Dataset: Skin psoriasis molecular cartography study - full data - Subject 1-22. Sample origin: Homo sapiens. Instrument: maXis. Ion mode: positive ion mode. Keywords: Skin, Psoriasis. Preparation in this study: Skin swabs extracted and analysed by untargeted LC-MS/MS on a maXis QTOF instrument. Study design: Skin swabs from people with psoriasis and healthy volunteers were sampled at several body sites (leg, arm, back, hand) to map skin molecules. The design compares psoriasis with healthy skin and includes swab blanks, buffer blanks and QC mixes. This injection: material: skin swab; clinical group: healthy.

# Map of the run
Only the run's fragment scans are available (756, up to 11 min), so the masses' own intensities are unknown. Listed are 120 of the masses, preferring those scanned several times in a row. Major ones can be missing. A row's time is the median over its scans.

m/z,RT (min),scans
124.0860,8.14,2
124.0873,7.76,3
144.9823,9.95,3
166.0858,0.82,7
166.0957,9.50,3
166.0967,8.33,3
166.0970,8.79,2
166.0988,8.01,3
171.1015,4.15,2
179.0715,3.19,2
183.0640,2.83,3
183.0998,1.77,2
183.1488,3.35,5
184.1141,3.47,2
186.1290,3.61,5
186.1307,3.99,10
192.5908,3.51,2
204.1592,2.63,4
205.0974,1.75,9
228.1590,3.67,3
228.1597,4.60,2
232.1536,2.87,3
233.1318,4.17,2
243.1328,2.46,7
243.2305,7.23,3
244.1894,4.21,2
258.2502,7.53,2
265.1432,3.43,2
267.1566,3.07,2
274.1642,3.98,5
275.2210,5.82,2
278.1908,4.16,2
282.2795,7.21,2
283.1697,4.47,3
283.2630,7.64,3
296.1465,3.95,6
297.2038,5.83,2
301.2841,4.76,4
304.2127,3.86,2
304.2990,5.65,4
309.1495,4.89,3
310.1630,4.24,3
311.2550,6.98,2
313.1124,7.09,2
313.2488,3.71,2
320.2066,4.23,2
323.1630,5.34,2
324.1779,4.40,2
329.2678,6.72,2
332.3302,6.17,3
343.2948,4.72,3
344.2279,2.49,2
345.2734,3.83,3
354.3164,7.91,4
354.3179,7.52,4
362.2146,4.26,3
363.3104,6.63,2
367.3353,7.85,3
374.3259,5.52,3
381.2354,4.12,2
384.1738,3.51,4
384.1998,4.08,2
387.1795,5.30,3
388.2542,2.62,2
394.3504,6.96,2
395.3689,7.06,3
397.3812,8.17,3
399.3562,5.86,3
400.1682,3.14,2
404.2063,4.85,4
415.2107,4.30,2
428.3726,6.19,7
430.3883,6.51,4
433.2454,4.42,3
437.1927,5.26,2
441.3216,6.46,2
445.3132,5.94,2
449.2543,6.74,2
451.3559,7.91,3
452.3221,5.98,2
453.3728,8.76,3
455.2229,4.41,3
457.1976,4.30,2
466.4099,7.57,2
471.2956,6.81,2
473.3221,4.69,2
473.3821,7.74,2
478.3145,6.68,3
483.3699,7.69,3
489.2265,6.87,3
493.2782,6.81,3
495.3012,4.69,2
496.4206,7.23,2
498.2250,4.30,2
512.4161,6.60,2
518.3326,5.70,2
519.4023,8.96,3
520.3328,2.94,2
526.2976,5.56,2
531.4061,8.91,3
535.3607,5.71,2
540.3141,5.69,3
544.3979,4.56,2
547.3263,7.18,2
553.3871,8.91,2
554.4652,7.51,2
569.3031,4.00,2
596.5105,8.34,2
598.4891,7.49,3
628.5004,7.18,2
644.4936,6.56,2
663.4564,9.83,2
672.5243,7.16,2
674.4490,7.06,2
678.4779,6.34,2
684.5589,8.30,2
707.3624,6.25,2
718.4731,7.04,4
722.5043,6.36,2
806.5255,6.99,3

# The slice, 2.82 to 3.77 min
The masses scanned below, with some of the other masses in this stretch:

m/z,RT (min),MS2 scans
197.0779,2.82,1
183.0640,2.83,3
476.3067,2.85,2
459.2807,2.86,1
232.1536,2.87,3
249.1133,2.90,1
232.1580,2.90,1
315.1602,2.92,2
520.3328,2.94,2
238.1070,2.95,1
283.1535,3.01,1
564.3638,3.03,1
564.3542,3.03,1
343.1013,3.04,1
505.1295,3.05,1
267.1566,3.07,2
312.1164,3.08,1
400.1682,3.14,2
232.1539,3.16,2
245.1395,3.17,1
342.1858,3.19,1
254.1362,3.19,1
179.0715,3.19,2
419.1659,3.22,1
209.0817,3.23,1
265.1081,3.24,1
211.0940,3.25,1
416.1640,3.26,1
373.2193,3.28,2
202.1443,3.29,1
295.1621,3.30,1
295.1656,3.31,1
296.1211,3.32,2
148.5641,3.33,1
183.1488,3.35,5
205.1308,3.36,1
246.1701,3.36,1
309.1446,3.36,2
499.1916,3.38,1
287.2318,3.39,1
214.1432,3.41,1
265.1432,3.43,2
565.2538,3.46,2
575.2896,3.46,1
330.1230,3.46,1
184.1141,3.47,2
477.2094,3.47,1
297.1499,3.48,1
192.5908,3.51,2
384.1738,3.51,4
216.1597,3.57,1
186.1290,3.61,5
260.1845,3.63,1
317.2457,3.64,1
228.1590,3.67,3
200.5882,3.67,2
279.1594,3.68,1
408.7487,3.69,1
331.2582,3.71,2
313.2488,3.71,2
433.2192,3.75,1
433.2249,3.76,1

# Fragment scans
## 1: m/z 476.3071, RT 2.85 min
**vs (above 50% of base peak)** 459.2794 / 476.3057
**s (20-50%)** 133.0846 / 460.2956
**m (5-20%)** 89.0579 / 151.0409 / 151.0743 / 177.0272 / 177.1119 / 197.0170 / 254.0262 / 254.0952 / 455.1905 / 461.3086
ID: Likely decaethylene glycol, OCCOCCOCCOCCOCCOCCOCCOCCOCCOCCO (C20H42O11, [M+NH4]+). A better scan would help confirm this. (p = 0.78).
Peak assignments:
- 476.3057 C20H46NO11+ precursor
- 459.2794 C20H43O11+ loss of NH3
- 177.1119 C8H17O4+ (*CCOCCOCCOCCO)
- 151.0743 C9H11O2+
- 133.0846 C6H13O3+ (*CCOCCOCCO)
Chance of each structure for C20H42O11 [M+NH4]+:
- decaethylene glycol, OCCOCCOCCOCCOCCOCCOCCOCCOCCOCCO (0.78)
- none of these (0.22)

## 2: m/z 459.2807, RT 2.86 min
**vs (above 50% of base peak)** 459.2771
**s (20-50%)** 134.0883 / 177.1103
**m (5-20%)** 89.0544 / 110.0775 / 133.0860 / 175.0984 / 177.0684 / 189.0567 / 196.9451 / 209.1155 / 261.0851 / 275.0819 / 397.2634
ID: Comes out with scan 1, and the two masses fit one molecule, C20H42O11, as [M+NH4]+ there and [M+H]+ here. The ion is then C20H43O11+.

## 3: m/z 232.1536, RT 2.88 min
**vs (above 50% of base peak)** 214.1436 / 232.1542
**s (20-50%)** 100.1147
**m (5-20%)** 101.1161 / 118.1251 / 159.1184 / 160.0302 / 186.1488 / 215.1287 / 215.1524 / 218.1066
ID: The ion is C11H22NO4+. (p = 0.98).
Peak assignments:
- 232.1542 C11H22NO4+ precursor
- 215.1287 C11H19O4+ loss of NH3
- 214.1436 C11H20NO3+ loss of H2O
- 186.1488 C10H20NO2+ loss of CH2O2

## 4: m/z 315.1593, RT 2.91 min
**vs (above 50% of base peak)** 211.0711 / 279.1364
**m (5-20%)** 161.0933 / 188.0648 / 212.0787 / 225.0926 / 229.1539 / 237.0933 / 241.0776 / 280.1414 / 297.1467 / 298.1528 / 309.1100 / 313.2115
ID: C19H23O4+; most likely C19H22O4 as [M+H]+. No structure assigned. (p = 0.82).
Peak assignments:
- 297.1467 C19H21O3+ loss of H2O
- 279.1364 C19H19O2+ loss of 2 H2O

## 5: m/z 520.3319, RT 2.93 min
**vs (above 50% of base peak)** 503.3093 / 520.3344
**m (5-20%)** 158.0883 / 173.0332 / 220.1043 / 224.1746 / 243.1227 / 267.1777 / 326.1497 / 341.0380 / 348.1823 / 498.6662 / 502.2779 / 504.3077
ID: The ion is C22H50NO12+. A better scan would help confirm this.

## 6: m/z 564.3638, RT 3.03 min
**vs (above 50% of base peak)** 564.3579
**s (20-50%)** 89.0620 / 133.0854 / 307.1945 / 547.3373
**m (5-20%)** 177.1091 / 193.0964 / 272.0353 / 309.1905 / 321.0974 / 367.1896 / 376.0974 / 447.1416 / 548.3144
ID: Tentative composition C28H51N3NaO7+. This spectrum alone may not be enough to confirm it.

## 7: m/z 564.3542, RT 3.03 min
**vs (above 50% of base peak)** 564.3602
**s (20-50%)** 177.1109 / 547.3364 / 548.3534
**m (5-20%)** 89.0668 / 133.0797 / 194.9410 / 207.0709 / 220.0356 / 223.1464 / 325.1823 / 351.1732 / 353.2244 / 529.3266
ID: Tentative composition C24H54NO13+. A better scan would help confirm this.

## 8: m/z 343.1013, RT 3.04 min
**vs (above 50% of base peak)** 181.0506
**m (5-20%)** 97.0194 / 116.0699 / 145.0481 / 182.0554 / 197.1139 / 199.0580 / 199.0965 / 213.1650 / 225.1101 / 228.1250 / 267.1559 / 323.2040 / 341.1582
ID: The ion is C15H19O9+. A better scan would help confirm this. (p = 0.95).
Peak assignments:
- 199.0965 C10H15O4+
- 181.0506 C9H9O4+
Chance of each structure for C15H20O10 [M+H-H2O]+:
- COc1cc(C(=O)OCC2OC(O)C(O)C(O)C2O)cc(OC)c1O (0.27)
- Benzoic acid + 1O, 2MeO, O-Hex, COc1cc(C(=O)OC2OC(CO)C(O)C(O)C2O)cc(OC)c1O (0.06)
- none of these (0.67)

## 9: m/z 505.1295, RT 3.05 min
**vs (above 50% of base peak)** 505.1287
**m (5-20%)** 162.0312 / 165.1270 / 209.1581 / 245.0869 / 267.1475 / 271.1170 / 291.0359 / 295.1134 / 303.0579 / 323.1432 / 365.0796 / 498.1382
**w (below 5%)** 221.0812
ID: Tentative composition C22H26NaO12+. A better scan would help confirm this. (p = 0.76).
Peak assignments:
- 505.1287 C22H26NaO12+ precursor
- 303.0579 C8H15O12+
- 295.1134 C13H20NaO6+
- 291.0359 C10H11O10+
- 245.0869 C7H17O9+
- 221.0812 C12H13O4+
- 165.1270 C11H17O+
- 162.0312 C9H6O3+•
Chance of each structure for C22H26O12 [M+Na]+:
- 4-Hydroxy-2-methoxyphenol 1-O-(6-O-syringoyl)glucoside, COc1cc(O)ccc1OC1OC(COC(=O)c2cc(OC)c(O)c(OC)c2)C(O)C(O)C1O (0.19)
- COc1cc(OC2OC(COC(=O)c3cc(OC)c(O)c(OC)c3)C(O)C(O)C2O)ccc1O (0.14)
- COc1ccc(O)c(OC)c1C(=O)OCC1OC(OCc2cc(O)ccc2O)C(O)C(O)C1O (0.03)
- none of these (0.64)

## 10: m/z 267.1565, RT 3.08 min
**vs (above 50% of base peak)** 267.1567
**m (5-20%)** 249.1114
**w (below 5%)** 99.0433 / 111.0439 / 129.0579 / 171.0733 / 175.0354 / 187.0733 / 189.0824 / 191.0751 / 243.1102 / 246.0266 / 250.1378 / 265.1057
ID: The ion is C13H24NaO4+. A better scan would help confirm this.

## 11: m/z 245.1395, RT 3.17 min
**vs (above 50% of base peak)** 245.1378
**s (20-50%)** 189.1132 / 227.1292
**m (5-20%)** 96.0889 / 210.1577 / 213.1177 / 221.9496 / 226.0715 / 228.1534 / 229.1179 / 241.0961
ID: Tentative composition C12H21O5+. A better scan would help confirm this.

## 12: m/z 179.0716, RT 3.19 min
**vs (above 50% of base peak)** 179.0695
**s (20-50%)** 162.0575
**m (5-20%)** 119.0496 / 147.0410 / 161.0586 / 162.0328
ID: Tentative composition C10H11O3+. A better scan would help confirm this.

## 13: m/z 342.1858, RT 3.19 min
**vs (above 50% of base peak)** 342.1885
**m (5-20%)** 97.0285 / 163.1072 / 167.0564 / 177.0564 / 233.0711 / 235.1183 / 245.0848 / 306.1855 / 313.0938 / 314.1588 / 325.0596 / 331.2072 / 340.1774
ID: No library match. Formula: undetermined. Fragments with one fitting formula: 163.1072 C6H15N2O3+.

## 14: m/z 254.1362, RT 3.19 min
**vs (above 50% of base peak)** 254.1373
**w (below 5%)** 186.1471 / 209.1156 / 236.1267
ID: C11H21NNaO4+; most likely C11H21NO4 as [M+Na]+. No structure assigned. (p = 0.74). Class: Carboxylic acids and derivatives.
Peak assignments:
- 254.1373 C11H21NNaO4+ precursor
- 236.1267 C11H19NNaO3+ loss of H2O
- 209.1156 C10H18NaO3+ loss of CH3NO
Chance of each structure for C11H21NO4 [M+Na]+:
- 2-aminoundecanedioic acid, NC(CCCCCCCCC(=O)O)C(=O)O (0.37)
- none of these (0.63)

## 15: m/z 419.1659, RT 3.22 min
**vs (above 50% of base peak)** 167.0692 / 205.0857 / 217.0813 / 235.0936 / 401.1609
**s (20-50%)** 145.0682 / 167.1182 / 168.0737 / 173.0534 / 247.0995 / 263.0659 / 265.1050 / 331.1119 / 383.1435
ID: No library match. Formula candidates: C21H22F3N4O2+ 0.90. If right, neutral C21H21F3N4O2, [M+H]+. Assuming C21H22F3N4O2+: assigned ions: 401.1609 C21H20F3N4O+, 265.1050 C15H15F2O2+, 217.0813 C14H11F2+, 173.0534 C4H8F3N2O2+. Mass differences fit 2 H2O to 383.1435.

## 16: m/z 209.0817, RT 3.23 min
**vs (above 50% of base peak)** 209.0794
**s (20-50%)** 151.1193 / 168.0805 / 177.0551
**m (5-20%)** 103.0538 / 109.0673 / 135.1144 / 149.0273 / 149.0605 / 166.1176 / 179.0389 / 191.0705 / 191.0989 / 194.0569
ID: Tentative composition C11H13O4+.

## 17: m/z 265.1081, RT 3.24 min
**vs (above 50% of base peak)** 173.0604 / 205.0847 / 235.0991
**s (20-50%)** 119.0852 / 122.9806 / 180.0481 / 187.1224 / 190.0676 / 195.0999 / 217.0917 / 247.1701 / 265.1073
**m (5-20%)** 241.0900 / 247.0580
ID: Tentative composition C14H17O5+. A better scan would help confirm this.

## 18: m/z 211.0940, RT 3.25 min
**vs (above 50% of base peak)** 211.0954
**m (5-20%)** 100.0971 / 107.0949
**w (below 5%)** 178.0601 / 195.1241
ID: The ion is C9H16NaO4+. A better scan would help confirm this.

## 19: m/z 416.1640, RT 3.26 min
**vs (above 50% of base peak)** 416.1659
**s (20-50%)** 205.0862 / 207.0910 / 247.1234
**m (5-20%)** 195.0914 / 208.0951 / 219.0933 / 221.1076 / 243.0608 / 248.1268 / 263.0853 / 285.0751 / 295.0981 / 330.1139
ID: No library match. Formula: undetermined.

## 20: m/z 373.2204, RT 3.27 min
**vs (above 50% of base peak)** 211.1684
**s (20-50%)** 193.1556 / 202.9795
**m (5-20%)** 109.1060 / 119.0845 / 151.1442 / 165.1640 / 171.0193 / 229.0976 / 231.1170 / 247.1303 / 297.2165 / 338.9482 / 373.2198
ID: C19H33O7+; most likely C19H32O7 as [M+H]+. No structure assigned. Some main peaks are unassigned, so the spectrum may be mixed.

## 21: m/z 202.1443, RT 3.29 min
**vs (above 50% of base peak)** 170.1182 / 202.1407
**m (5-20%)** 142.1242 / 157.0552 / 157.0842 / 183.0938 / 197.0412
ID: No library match. Formula candidates: C10H20NO3+ 0.25. Mass differences fit CH4O to 170.1182. Fragments with one fitting formula: 170.1182 C9H16NO2+.

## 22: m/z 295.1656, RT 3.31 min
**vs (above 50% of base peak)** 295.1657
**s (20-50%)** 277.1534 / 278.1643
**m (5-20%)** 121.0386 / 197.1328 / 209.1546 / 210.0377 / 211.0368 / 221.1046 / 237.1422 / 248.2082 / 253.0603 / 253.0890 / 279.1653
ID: Tentative composition C15H23N2O4+. (p = 0.61).
Peak assignments:
- 295.1657 C15H23N2O4+ precursor
- 278.1643 C15H22N2O3+•
- 277.1534 C15H21N2O3+ loss of H2O
- 221.1046 C12H15NO3+•
- 209.1546 C13H21O2+ loss of C2H2N2O2
- 121.0386 C6H5N2O+

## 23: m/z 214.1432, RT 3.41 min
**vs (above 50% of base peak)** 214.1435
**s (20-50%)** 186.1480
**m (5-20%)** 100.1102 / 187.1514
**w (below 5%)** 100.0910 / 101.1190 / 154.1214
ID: C11H20NO3+; most likely C11H19NO3 as [M+H]+. No structure assigned. A better scan would help confirm this. (p = 0.73).
Peak assignments:
- 214.1435 C11H20NO3+ precursor
- 186.1480 C10H20NO2+ loss of CO
- 154.1214 C9H16NO+ loss of C2H4O2

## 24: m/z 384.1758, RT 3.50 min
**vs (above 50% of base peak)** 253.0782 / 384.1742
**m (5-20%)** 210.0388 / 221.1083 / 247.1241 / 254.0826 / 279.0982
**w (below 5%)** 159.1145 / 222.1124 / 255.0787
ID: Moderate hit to Quetiapine, OCCOCCN1CCN(C2=Nc3ccccc3Sc3ccccc32)CC1; C21H25N3O2S as [M+H]+. The formula is firmer than the structure. (Organoheterocyclic compounds / Benzothiazepines).
Peak assignments:
- 384.1742 C21H26N3O2S+ precursor
- 279.0982 C16H13N3O2+•
- 253.0782 C15H13N2S+
- 247.1241 C17H15N2+
- 221.1083 C15H13N2+

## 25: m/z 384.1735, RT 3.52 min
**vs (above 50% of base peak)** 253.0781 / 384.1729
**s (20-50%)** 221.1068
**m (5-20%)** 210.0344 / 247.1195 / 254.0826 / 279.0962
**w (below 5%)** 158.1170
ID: [M+H]+, C21H25N3O2S, OCCOCCN1CCN(C2=Nc3ccccc3Sc3ccccc32)CC1, Quetiapine [level 2]. Belongs to Organoheterocyclic compounds / Benzothiazepines.
Peak assignments:
- 384.1729 C21H26N3O2S+ precursor
- 279.0962 C17H15N2S+
- 253.0781 C15H13N2S+
- 221.1068 C15H13N2+
- 158.1170 C8H16NO2+

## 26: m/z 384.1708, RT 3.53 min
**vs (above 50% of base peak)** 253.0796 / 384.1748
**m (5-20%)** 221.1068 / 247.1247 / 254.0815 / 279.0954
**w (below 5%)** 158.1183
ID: Formula C21H25N3O2S, ion [M+H]+. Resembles Quetiapine (OCCOCCN1CCN(C2=Nc3ccccc3Sc3ccccc32)CC1) but not peak for peak; possibly an isomer. Belongs to Benzothiazepines.
Peak assignments:
- 384.1748 C21H26N3O2S+ precursor
- 279.0954 C17H15N2S+
- 253.0796 C15H13N2S+
- 247.1247 C14H19N2S+
- 221.1068 C15H13N2+
- 158.1183 C8H16NO2+

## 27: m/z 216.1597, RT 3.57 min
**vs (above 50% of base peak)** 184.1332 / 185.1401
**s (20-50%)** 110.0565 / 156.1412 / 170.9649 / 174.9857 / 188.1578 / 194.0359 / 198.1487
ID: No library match. Formula: undetermined. Mass differences fit H2O to 198.1487, CH4O to 184.1332.

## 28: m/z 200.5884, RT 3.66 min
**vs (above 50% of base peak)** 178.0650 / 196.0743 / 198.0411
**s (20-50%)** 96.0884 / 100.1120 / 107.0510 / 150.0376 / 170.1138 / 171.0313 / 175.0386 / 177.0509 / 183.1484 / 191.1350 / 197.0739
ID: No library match. Formula: undetermined.

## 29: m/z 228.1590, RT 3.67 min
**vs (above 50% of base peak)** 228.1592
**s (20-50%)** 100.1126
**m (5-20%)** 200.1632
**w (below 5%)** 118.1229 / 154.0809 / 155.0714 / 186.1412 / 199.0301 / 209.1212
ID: Tentative composition C12H22NO3+. (p = 0.68).
Peak assignments:
- 228.1592 C12H22NO3+ precursor
- 200.1632 C11H22NO2+ loss of CO
- 118.1229 C6H16NO+
- 100.1126 C6H14N+

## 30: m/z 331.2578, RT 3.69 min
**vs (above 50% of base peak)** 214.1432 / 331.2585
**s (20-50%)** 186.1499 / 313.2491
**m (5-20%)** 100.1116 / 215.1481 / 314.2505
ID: C17H35N2O4+; most likely C17H34N2O4 as [M+H]+. No structure assigned. (p = 0.99).
Peak assignments:
- 331.2585 C17H35N2O4+ precursor
- 313.2491 C17H33N2O3+ loss of H2O
- 214.1432 C11H20NO3+
- 186.1499 C10H20NO2+
- 100.1116 C6H14N+

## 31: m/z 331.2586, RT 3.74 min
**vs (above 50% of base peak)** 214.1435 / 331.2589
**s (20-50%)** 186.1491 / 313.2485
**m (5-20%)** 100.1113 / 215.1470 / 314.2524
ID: C17H35N2O4+; most likely C17H34N2O4 as [M+H]+. No structure assigned. (p = 0.99).
Peak assignments:
- 331.2589 C17H35N2O4+ precursor
- 313.2485 C17H33N2O3+ loss of H2O
- 214.1435 C11H20NO3+
- 186.1491 C10H20NO2+
- 100.1113 C6H14N+

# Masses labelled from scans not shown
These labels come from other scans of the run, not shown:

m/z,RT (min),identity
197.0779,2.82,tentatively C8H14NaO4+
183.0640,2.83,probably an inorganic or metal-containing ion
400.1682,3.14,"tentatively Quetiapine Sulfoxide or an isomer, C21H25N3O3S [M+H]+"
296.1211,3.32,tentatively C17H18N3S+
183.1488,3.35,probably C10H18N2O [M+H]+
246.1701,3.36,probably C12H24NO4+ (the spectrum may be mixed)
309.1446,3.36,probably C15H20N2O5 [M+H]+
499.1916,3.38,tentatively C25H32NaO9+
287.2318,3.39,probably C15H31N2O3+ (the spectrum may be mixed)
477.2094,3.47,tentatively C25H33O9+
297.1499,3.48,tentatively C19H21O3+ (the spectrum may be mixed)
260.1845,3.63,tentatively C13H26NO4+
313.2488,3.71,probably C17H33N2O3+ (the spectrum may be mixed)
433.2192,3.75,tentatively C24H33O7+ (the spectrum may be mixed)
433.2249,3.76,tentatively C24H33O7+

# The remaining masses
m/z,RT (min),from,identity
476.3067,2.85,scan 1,"likely decaethylene glycol, C20H42O11 [M+NH4]+, usually a lab contaminant"
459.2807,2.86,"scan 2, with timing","probably [M+H]+ of the molecule that gives 476.3067 (likely decaethylene glycol), usually a lab contaminant"
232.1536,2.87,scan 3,C11H22NO4+
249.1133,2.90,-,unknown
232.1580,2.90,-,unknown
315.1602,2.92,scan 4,probably C19H22O4 [M+H]+
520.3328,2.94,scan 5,probably C22H50NO12+
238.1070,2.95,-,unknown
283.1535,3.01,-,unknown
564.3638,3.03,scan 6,tentatively C28H51N3NaO7+
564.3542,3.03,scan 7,tentatively C24H54NO13+
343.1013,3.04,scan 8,probably C15H19O9+
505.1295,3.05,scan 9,tentatively C22H26NaO12+
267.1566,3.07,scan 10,probably C13H24NaO4+
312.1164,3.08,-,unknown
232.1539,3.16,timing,probably [M+H]+ of the molecule that gives 254.1362 (C11H21NO4)
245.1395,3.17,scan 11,tentatively C12H21O5+
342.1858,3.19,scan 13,unknown
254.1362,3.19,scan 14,probably C11H21NO4 [M+Na]+
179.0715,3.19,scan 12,tentatively C10H11O3+
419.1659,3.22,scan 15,unknown
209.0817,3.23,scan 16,tentatively C11H13O4+
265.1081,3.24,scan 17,tentatively C14H17O5+
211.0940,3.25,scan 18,probably C9H16NaO4+
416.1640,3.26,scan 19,unknown
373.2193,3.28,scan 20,probably C19H32O7 [M+H]+ (the spectrum may be mixed)
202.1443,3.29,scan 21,unknown
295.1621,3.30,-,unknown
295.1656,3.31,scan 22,tentatively C15H23N2O4+
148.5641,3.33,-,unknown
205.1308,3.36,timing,probably [M+Na]+ of the molecule that gives 183.1488 (C10H18N2O)
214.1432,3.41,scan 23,probably C11H19NO3 [M+H]+
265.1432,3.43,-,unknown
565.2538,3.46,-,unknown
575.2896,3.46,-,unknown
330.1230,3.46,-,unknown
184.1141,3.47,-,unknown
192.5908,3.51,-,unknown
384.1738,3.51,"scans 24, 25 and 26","putatively Quetiapine, C21H25N3O2S [M+H]+"
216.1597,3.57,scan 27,unknown
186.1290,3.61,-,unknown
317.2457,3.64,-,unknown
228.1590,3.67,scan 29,tentatively C12H22NO3+
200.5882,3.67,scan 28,unknown
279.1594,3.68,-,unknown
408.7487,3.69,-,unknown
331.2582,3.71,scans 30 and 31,probably C17H34N2O4 [M+H]+

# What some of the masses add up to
- At 2.85 min, 2 masses probably come from one molecule, likely decaethylene glycol (C20H42O11), usually a lab contaminant: 476.3067 [M+NH4]+ and 459.2807 [M+H]+.
- At 3.19 min, 2 masses probably come from one molecule, C11H21NO4: 254.1362 [M+Na]+ and 232.1539 [M+H]+.
- At 3.35 min, 2 masses probably come from one molecule, C10H18N2O: 183.1488 [M+H]+ and 205.1308 [M+Na]+.